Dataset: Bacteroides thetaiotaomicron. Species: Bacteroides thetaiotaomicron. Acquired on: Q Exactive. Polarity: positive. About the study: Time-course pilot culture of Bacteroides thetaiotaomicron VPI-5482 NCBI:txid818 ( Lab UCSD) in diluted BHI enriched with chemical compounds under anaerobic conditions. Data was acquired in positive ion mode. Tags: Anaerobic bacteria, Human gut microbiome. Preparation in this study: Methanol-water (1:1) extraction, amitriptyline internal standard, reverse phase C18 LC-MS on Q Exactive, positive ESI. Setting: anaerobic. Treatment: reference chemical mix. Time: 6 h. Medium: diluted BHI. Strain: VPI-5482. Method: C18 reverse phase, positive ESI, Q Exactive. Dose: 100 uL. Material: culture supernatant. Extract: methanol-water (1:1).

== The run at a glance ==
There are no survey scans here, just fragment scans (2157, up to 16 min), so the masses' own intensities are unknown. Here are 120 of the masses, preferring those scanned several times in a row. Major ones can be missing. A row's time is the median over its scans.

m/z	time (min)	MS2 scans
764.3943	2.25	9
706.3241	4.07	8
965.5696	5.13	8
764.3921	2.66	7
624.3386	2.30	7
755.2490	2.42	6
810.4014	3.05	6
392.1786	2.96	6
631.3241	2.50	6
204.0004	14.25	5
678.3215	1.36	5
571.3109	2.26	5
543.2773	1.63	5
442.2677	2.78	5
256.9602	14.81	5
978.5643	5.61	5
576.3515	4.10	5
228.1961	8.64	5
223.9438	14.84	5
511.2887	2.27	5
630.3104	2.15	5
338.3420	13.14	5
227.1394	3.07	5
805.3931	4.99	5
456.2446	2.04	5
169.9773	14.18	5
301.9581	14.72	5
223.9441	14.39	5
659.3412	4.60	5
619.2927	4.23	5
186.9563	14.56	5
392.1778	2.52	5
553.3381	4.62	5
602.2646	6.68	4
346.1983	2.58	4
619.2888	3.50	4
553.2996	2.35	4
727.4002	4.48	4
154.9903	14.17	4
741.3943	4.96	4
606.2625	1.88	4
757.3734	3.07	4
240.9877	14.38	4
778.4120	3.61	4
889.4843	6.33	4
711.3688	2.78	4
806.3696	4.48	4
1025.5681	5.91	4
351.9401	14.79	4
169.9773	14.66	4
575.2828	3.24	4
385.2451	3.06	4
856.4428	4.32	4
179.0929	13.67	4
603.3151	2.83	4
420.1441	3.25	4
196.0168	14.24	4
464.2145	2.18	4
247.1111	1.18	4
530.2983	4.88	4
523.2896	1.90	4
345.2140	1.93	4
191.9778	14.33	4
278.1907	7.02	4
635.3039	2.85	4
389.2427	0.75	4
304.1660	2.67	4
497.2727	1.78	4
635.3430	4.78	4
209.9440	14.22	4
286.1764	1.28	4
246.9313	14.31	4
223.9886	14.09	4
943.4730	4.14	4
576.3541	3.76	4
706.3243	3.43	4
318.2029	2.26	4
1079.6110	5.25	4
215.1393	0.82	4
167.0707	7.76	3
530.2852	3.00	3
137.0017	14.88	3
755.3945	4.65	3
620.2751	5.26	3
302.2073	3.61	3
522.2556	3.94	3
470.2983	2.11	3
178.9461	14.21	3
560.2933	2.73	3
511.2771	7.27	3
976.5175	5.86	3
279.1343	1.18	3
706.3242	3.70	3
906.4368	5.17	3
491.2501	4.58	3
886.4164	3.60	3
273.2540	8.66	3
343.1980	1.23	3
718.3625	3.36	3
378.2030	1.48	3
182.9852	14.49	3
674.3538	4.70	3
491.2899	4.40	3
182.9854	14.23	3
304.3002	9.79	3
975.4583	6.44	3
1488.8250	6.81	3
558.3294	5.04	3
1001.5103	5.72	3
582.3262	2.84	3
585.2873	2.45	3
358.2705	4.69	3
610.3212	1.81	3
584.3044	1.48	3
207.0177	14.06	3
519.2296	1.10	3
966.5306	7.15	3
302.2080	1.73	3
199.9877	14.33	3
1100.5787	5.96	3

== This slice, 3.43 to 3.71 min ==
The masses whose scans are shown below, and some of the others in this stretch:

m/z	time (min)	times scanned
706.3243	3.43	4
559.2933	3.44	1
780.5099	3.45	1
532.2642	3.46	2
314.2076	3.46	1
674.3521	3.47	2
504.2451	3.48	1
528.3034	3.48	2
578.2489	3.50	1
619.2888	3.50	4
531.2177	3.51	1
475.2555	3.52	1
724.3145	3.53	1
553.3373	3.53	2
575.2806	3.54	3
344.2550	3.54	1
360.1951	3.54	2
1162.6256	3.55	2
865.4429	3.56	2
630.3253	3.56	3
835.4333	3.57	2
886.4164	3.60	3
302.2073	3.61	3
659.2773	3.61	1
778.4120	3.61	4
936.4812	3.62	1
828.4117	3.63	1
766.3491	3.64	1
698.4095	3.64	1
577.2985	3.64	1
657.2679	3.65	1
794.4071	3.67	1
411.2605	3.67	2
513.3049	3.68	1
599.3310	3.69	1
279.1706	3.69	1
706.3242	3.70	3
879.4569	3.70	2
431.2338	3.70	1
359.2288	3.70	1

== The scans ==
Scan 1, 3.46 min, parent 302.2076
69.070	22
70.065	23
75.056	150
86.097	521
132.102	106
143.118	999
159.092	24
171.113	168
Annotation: Ion C14H28N3O4+, likely [M+H]+ of C14H27N3O4; structure open. Confidence 0.99.
Fragment ions: 75.056: C2H7N2O+ | 86.097: C5H12N+ | 132.102: C6H14NO2+ | 143.118: C7H15N2O+ | 171.113: C8H15N2O2+
Candidates for C14H27N3O4 [M+H]+, with the chance of each: Gly-Ile-Ile, CCC(C)C(NC(=O)C(NC(=O)CN)C(C)CC)C(=O)O (0.17) | Gly-Leu-Ile, CCC(C)C(NC(=O)C(CC(C)C)NC(=O)CN)C(=O)O (0.05) | Gly-Ile-Leu, CCC(C)C(NC(=O)CN)C(=O)NC(CC(C)C)C(=O)O (0.04) | something else (0.74)

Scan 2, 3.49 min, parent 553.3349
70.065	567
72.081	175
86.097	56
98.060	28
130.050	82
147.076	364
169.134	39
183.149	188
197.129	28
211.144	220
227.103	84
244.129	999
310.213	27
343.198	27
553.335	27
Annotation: Tentatively CC(C)CC(N)C(=O)N1CCCC1C(=O)NC(C(=O)N1CCCC1C(=O)NC(CCC(N)=O)C(=O)O)C(C)C or a related isomer (C26H44N6O7, [M+H]+). Confidence 0.55.
Fragment ions: 70.065: C4H8N+ | 72.081: C4H10N+ | 86.097: C5H12N+ | 130.050: C5H8NO3+ | 147.076: C5H11N2O3+ | 183.149: C10H19N2O+ | 211.144: C11H19N2O2+ | 227.103: C10H15N2O4+ | 244.129: C10H18N3O4+ | 553.335: precursor

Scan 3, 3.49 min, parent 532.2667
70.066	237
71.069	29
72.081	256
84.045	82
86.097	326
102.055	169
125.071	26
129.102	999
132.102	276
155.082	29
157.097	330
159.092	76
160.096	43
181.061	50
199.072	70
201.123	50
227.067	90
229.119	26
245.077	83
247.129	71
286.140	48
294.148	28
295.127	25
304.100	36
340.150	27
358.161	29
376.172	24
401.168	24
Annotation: Fragments with one fitting formula: 159.092 C10H11N2+, 157.097 C7H13N2O2+, 132.102 C6H14NO2+, 129.102 C6H13N2O+, 102.055 C4H8NO2+, 86.097 C5H12N+, 84.045 C4H6NO+, 72.081 C4H10N+, 70.066 C4H8N+. Commonly read as 86.097 (leucine or isoleucine immonium), 70.066 (proline immonium), though other structures fit. Ranked ion formulas (unconfirmed): C27H38N3O8+ 0.11.

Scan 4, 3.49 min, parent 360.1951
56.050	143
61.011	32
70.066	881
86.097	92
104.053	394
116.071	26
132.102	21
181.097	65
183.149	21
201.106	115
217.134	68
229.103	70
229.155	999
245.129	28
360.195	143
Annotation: Ion C16H30N3O4S+, likely [M+H]+ of C16H29N3O4S; structure open. Confidence 0.90. Class: Carboxylic acids and derivatives.
Fragment ions: 56.050: C3H6N+ | 70.066: C4H8N+ | 86.097: C5H12N+ | 104.053: C4H10NS+ | 181.097: C9H13N2O2+ | 201.106: C9H17N2OS+ | 217.134: C13H17N2O+ | 229.155: C11H21N2O3+ | 360.195: precursor
Candidates for C16H29N3O4S [M+H]+, with the chance of each: Met-Pro-Leu, CSCCC(N)C(=O)N1CCCC1C(=O)NC(CC(C)C)C(=O)O (0.20) | Met-Pro-Ile, CCC(C)C(NC(=O)C1CCCN1C(=O)C(N)CCSC)C(=O)O (0.17) | something else (0.63)

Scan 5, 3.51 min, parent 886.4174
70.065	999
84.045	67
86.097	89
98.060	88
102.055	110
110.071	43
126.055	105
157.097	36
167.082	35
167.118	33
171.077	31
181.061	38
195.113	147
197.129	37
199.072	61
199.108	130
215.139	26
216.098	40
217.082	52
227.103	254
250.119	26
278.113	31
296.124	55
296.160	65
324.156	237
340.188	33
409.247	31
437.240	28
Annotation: Fragments with one fitting formula: 126.055 C6H8NO2+, 102.055 C4H8NO2+, 98.060 C5H8NO+, 86.097 C5H12N+, 84.045 C4H6NO+, 70.065 C4H8N+. Commonly read as 70.065 (proline immonium), though other structures fit.

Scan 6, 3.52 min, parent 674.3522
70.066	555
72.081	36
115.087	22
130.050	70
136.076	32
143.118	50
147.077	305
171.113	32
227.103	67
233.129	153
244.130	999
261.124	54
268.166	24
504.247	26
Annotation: Tentatively CC(N)C(=O)NC(C(=O)N1CCCC1C(=O)NC(Cc1ccc(O)cc1)C(=O)N1CCCC1C(=O)NC(CCC(N)=O)C(=O)O)C(C)C or a related isomer (C32H47N7O9, [M+H]+). Confidence 0.56. Class: Carboxylic acids and derivatives.
Fragment ions: 70.066: C4H8N+ | 130.050: C5H8NO3+ | 143.118: C7H15N2O+ | 147.077: C5H11N2O3+ | 227.103: C10H15N2O4+ | 233.129: C13H17N2O2+ | 244.130: C10H18N3O4+ | 261.124: C14H17N2O3+

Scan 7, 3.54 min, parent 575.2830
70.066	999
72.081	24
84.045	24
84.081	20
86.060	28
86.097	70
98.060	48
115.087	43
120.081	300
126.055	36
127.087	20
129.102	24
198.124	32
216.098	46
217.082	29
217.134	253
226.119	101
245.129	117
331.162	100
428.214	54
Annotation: Likely NC(=O)CCC(NC(=O)C1CCCN1C(=O)C1CCCN1C(=O)C(N)Cc1ccccc1)C(=O)NC(CO)C(=O)O or a close isomer (C27H38N6O8, [M+H]+). Confidence 0.73. Class: Polypeptides.
Fragment ions: 70.066: C4H8N+ | 86.097: C5H12N+ | 98.060: C5H8NO+ | 115.087: C5H11N2O+ | 120.081: C8H10N+ | 216.098: C8H14N3O4+ | 217.134: C13H17N2O+ | 226.119: C10H16N3O3+ | 245.129: C14H17N2O2+ | 331.162: C13H23N4O6+ | 428.214: C18H30N5O7+

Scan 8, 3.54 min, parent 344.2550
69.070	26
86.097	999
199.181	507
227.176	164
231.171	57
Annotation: Ion C17H34N3O4+, likely [M+H]+ of C17H33N3O4; structure open. Confidence 1.00.
Fragment ions: 86.097: C5H12N+ | 199.181: C11H23N2O+ | 227.176: C12H23N2O2+ | 231.171: C11H23N2O3+
Candidates for C17H33N3O4 [M+H]+, with the chance of each: Ile-Ile-Val, CCC(C)C(N)C(=O)NC(C(=O)NC(C(=O)O)C(C)C)C(C)CC (0.18) | Leu-Ile-Val, CCC(C)C(NC(=O)C(N)CC(C)C)C(=O)NC(C(=O)O)C(C)C (0.07) | Ile-Leu-Val, CCC(C)C(N)C(=O)NC(CC(C)C)C(=O)NC(C(=O)O)C(C)C (0.07) | Leu-Leu-Val, CC(C)CC(N)C(=O)NC(CC(C)C)C(=O)NC(C(=O)O)C(C)C (0.05) | something else (0.63)

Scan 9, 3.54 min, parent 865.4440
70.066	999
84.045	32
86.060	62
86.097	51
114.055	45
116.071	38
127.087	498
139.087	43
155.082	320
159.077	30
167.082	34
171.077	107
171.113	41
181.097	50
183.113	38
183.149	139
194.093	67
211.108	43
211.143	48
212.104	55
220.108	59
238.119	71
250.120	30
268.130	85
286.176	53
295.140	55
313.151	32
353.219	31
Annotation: Fragments with one fitting formula: 171.077 C7H11N2O3+, 155.082 C7H11N2O2+, 127.087 C6H11N2O+, 86.097 C5H12N+, 86.060 C4H8NO+, 70.066 C4H8N+. Commonly read as 70.066 (proline immonium), though other structures fit.

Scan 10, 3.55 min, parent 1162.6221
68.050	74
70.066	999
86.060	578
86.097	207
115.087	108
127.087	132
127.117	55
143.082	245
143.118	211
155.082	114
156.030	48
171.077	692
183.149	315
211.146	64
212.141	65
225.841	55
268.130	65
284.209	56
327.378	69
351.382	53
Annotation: Fragments with one fitting formula: 171.077 C7H11N2O3+, 143.118 C7H15N2O+, 143.082 C6H11N2O2+, 127.087 C6H11N2O+, 115.087 C5H11N2O+, 86.097 C5H12N+, 86.060 C4H8NO+, 70.066 C4H8N+. Commonly read as 86.097 (leucine or isoleucine immonium), 70.066 (proline immonium), though other structures fit.

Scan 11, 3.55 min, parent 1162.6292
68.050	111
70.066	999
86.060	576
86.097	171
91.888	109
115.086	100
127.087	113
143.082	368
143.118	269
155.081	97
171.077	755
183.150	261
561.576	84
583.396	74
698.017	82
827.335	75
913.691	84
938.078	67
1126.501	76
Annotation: Fragments with one fitting formula: 171.077 C7H11N2O3+, 155.081 C7H11N2O2+, 143.118 C7H15N2O+, 143.082 C6H11N2O2+, 127.087 C6H11N2O+, 115.086 C5H11N2O+, 86.097 C5H12N+, 86.060 C4H8NO+, 70.066 C4H8N+, 68.050 C4H6N+. Commonly read as 86.097 (leucine or isoleucine immonium), 70.066 (proline immonium), though other structures fit.

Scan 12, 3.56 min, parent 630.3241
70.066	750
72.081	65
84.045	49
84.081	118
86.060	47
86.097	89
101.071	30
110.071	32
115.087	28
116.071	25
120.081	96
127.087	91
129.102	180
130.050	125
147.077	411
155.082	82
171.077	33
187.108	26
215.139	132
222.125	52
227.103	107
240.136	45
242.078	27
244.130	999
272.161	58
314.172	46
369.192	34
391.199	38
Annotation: Ion C30H44N7O8+, likely [M+H]+ of C30H43N7O8; structure open. Confidence 0.91. Class: Polypeptides. A better scan would help confirm this.
Fragment ions: 70.066: C4H8N+ | 72.081: C4H10N+ | 84.045: C4H6NO+ | 84.081: C5H10N+ | 86.060: C4H8NO+ | 86.097: C5H12N+ | 120.081: C8H10N+ | 127.087: C6H11N2O+ | 129.102: C6H13N2O+ | 130.050: C5H8NO3+ | 147.077: C5H11N2O3+ | 155.082: C7H11N2O2+ | 215.139: C10H19N2O3+ | 227.103: C10H15N2O4+ | 244.130: C10H18N3O4+
Candidates for C30H43N7O8 [M+H]+, with the chance of each: NCCCCC(NC(=O)C1CCC(=O)N1)C(=O)NC(Cc1ccccc1)C(=O)N1CCCC1C(=O)NC(CCC(N)=O)C(=O)O (in silico) (0.21) | something else (0.79)

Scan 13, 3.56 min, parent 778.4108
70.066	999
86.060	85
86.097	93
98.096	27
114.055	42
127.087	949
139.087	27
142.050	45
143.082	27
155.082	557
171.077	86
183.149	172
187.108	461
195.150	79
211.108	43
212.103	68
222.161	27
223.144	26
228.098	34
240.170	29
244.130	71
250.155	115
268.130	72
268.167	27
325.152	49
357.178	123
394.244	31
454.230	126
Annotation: Ion C35H56N9O11+, likely [M+H]+ of C35H55N9O11; structure open. Confidence 0.89. Class: Polypeptides.
Fragment ions: 70.066: C4H8N+ | 86.060: C4H8NO+ | 86.097: C5H12N+ | 114.055: C5H8NO2+ | 127.087: C6H11N2O+ | 142.050: C6H8NO3+ | 155.082: C7H11N2O2+ | 171.077: C7H11N2O3+ | 183.149: C10H19N2O+ | 187.108: C8H15N2O3+ | 195.150: C11H19N2O+ | 211.108: C10H15N2O3+ | 212.103: C9H14N3O3+ | 244.130: C10H18N3O4+ | 250.155: C13H20N3O2+
Candidates for C35H55N9O11 [M+H]+, with the chance of each: CC(C)CC(NC(=O)C1CCCN1C(=O)CN)C(=O)NCC(=O)N1CCCC1C(=O)N1CC(O)CC1C(=O)NCC(=O)N1CCCC1C(=O)NC(C)C(=O)O (in silico) (0.11) | something else (0.89)

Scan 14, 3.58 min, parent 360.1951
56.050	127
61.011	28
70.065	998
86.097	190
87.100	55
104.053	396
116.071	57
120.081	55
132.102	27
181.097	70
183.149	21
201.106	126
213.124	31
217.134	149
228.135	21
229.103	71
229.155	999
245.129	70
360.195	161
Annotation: Ion C16H30N3O4S+, likely [M+H]+ of C16H29N3O4S; structure open. Confidence 0.90. Class: Carboxylic acids and derivatives.
Fragment ions: 56.050: C3H6N+ | 70.065: C4H8N+ | 86.097: C5H12N+ | 104.053: C4H10NS+ | 116.071: C5H10NO2+ | 120.081: C8H10N+ | 181.097: C9H13N2O2+ | 201.106: C9H17N2OS+ | 217.134: C13H17N2O+ | 229.155: C11H21N2O3+ | 245.129: C14H17N2O2+ | 360.195: precursor
Candidates for C16H29N3O4S [M+H]+, with the chance of each: Met-Pro-Leu, CSCCC(N)C(=O)N1CCCC1C(=O)NC(CC(C)C)C(=O)O (0.20) | Met-Pro-Ile, CCC(C)C(NC(=O)C1CCCN1C(=O)C(N)CCSC)C(=O)O (0.17) | something else (0.63)

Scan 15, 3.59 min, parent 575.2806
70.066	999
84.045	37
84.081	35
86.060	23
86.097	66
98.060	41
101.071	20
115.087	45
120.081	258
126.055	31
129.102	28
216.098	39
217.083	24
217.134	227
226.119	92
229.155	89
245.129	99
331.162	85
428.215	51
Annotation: Likely NC(=O)CCC(NC(=O)C1CCCN1C(=O)C1CCCN1C(=O)C(N)Cc1ccccc1)C(=O)NC(CO)C(=O)O or a close isomer (C27H38N6O8, [M+H]+). Confidence 0.73. Class: Polypeptides.
Fragment ions: 70.066: C4H8N+ | 86.097: C5H12N+ | 98.060: C5H8NO+ | 115.087: C5H11N2O+ | 120.081: C8H10N+ | 217.134: C13H17N2O+ | 226.119: C10H16N3O3+ | 229.155: C11H21N2O3+ | 245.129: C14H17N2O2+ | 331.162: C13H23N4O6+ | 428.215: C18H30N5O7+

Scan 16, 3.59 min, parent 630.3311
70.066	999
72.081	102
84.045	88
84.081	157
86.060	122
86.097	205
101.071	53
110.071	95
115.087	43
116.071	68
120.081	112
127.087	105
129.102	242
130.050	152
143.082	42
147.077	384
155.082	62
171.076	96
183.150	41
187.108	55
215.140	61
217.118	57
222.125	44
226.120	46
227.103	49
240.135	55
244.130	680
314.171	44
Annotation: Fragments with one fitting formula: 171.076 C7H11N2O3+, 155.082 C7H11N2O2+, 147.077 C5H11N2O3+, 130.050 C5H8NO3+, 129.102 C6H13N2O+, 127.087 C6H11N2O+, 120.081 C8H10N+, 116.071 C5H10NO2+, 110.071 C5H8N3+, 101.071 C4H9N2O+, 86.097 C5H12N+, 86.060 C4H8NO+, 84.081 C5H10N+, 84.045 C4H6NO+, 72.081 C4H10N+, 70.066 C4H8N+. Commonly read as 86.097 (leucine or isoleucine immonium), 84.081 (lysine or pipecolate immonium), 70.066 (proline immonium), though other structures fit.

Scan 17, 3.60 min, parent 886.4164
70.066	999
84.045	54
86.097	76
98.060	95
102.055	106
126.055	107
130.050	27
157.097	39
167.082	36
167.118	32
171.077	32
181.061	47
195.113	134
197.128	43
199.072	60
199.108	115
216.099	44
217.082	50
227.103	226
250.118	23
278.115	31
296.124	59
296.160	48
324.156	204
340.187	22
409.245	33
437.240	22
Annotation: Fragments with one fitting formula: 126.055 C6H8NO2+, 102.055 C4H8NO2+, 98.060 C5H8NO+, 86.097 C5H12N+, 84.045 C4H6NO+, 70.066 C4H8N+. Commonly read as 70.066 (proline immonium), though other structures fit.

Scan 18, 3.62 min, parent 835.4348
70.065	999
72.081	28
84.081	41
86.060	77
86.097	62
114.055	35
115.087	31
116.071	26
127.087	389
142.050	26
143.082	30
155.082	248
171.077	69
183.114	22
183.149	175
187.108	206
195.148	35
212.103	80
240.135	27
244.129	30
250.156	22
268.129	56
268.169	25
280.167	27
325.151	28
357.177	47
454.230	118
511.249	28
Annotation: Ion C37H59N10O12+, likely [M+H]+ of C37H58N10O12; structure open. Confidence 0.75.
Fragment ions: 70.065: C4H8N+ | 84.081: C5H10N+ | 86.060: C4H8NO+ | 86.097: C5H12N+ | 127.087: C6H11N2O+ | 155.082: C7H11N2O2+ | 171.077: C7H11N2O3+ | 183.149: C10H19N2O+ | 187.108: C8H15N2O3+ | 212.103: C9H14N3O3+ | 268.129: C12H18N3O4+

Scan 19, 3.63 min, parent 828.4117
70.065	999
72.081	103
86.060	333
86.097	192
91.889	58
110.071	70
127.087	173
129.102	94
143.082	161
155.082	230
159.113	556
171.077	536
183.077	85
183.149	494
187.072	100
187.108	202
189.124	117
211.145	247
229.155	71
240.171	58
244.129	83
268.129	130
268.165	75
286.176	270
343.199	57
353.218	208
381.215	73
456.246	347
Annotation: Fragments with one fitting formula: 171.077 C7H11N2O3+, 159.113 C7H15N2O2+, 155.082 C7H11N2O2+, 143.082 C6H11N2O2+, 129.102 C6H13N2O+, 127.087 C6H11N2O+, 110.071 C5H8N3+, 86.097 C5H12N+, 86.060 C4H8NO+, 72.081 C4H10N+, 70.065 C4H8N+. Commonly read as 86.097 (leucine or isoleucine immonium), 70.065 (proline immonium), though other structures fit.

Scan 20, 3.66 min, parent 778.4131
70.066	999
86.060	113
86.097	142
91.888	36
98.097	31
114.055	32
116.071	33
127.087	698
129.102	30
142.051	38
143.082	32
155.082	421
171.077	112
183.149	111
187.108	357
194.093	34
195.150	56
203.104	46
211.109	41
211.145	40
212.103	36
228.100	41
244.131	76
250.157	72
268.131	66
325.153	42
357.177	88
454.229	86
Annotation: Ion C35H56N9O11+, likely [M+H]+ of C35H55N9O11; structure open. Confidence 0.89. Class: Polypeptides.
Fragment ions: 70.066: C4H8N+ | 86.060: C4H8NO+ | 86.097: C5H12N+ | 127.087: C6H11N2O+ | 155.082: C7H11N2O2+ | 171.077: C7H11N2O3+ | 183.149: C10H19N2O+ | 187.108: C8H15N2O3+ | 195.150: C11H19N2O+ | 211.145: C11H19N2O2+ | 228.100: C10H10N7+ | 244.131: C11H14N7+ | 268.131: C13H14N7+ | 325.153: C15H17N8O+
Candidates for C35H55N9O11 [M+H]+, with the chance of each: CC(C)CC(NC(=O)C1CCCN1C(=O)CN)C(=O)NCC(=O)N1CCCC1C(=O)N1CC(O)CC1C(=O)NCC(=O)N1CCCC1C(=O)NC(C)C(=O)O (in silico) (0.11) | something else (0.89)

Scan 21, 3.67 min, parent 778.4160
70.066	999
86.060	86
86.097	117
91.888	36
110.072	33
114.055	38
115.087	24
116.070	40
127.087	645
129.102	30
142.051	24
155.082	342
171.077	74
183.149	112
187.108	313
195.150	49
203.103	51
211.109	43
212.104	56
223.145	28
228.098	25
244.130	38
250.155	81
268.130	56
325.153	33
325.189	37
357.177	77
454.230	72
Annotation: Fragments with one fitting formula: 171.077 C7H11N2O3+, 155.082 C7H11N2O2+, 127.087 C6H11N2O+, 86.097 C5H12N+, 86.060 C4H8NO+, 70.066 C4H8N+. Commonly read as 70.066 (proline immonium), though other structures fit.

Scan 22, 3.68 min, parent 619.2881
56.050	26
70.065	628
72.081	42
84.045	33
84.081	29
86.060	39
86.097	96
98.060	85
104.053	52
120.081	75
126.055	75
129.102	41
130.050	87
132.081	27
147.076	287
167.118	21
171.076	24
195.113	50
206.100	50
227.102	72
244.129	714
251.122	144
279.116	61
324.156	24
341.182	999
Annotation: Fragments with one fitting formula: 147.076 C5H11N2O3+, 130.050 C5H8NO3+, 126.055 C6H8NO2+, 120.081 C8H10N+, 98.060 C5H8NO+, 86.097 C5H12N+, 70.065 C4H8N+. Commonly read as 70.065 (proline immonium), though other structures fit.

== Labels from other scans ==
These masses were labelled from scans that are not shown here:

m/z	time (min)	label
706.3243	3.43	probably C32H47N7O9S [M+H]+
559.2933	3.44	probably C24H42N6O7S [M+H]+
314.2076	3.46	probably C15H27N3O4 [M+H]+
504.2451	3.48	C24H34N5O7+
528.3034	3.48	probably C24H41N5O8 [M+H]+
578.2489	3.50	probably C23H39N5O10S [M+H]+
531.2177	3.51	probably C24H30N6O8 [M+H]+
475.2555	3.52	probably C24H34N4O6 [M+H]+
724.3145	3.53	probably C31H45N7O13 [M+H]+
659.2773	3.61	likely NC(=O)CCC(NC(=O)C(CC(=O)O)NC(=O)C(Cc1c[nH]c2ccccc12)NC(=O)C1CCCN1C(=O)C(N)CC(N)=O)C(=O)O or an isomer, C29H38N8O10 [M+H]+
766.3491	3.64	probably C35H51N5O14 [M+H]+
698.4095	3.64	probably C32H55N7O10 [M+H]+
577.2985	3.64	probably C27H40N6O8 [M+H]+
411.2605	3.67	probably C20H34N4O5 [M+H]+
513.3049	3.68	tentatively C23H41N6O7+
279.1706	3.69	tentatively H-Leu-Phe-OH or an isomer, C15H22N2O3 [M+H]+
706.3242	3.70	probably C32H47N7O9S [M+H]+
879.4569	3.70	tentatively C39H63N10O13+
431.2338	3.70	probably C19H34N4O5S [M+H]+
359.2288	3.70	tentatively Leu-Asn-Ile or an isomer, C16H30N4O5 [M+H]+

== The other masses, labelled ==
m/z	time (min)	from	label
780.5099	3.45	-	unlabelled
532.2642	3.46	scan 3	unlabelled
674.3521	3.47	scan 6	tentatively CC(N)C(=O)NC(C(=O)N1CCCC1C(=O)NC(Cc1ccc(O)cc1)C(=O)N1CCCC1C(=O)NC(CCC(N)=O)C(=O)O)C(C)C or an isomer, C32H47N7O9 [M+H]+
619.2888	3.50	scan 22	unlabelled
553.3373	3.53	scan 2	tentatively CC(C)CC(N)C(=O)N1CCCC1C(=O)NC(C(=O)N1CCCC1C(=O)NC(CCC(N)=O)C(=O)O)C(C)C or an isomer, C26H44N6O7 [M+H]+
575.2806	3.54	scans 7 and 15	likely NC(=O)CCC(NC(=O)C1CCCN1C(=O)C1CCCN1C(=O)C(N)Cc1ccccc1)C(=O)NC(CO)C(=O)O or an isomer, C27H38N6O8 [M+H]+
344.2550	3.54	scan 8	probably C17H33N3O4 [M+H]+
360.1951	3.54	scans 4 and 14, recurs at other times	probably C16H29N3O4S [M+H]+ (perhaps background, or a peak's tail)
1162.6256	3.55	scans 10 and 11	unlabelled
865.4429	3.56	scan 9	unlabelled
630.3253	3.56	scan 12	probably C30H43N7O8 [M+H]+
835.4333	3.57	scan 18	probably C37H58N10O12 [M+H]+
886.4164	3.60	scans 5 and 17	unlabelled
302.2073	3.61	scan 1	probably C14H27N3O4 [M+H]+
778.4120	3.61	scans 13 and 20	probably C35H55N9O11 [M+H]+
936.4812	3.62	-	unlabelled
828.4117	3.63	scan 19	unlabelled
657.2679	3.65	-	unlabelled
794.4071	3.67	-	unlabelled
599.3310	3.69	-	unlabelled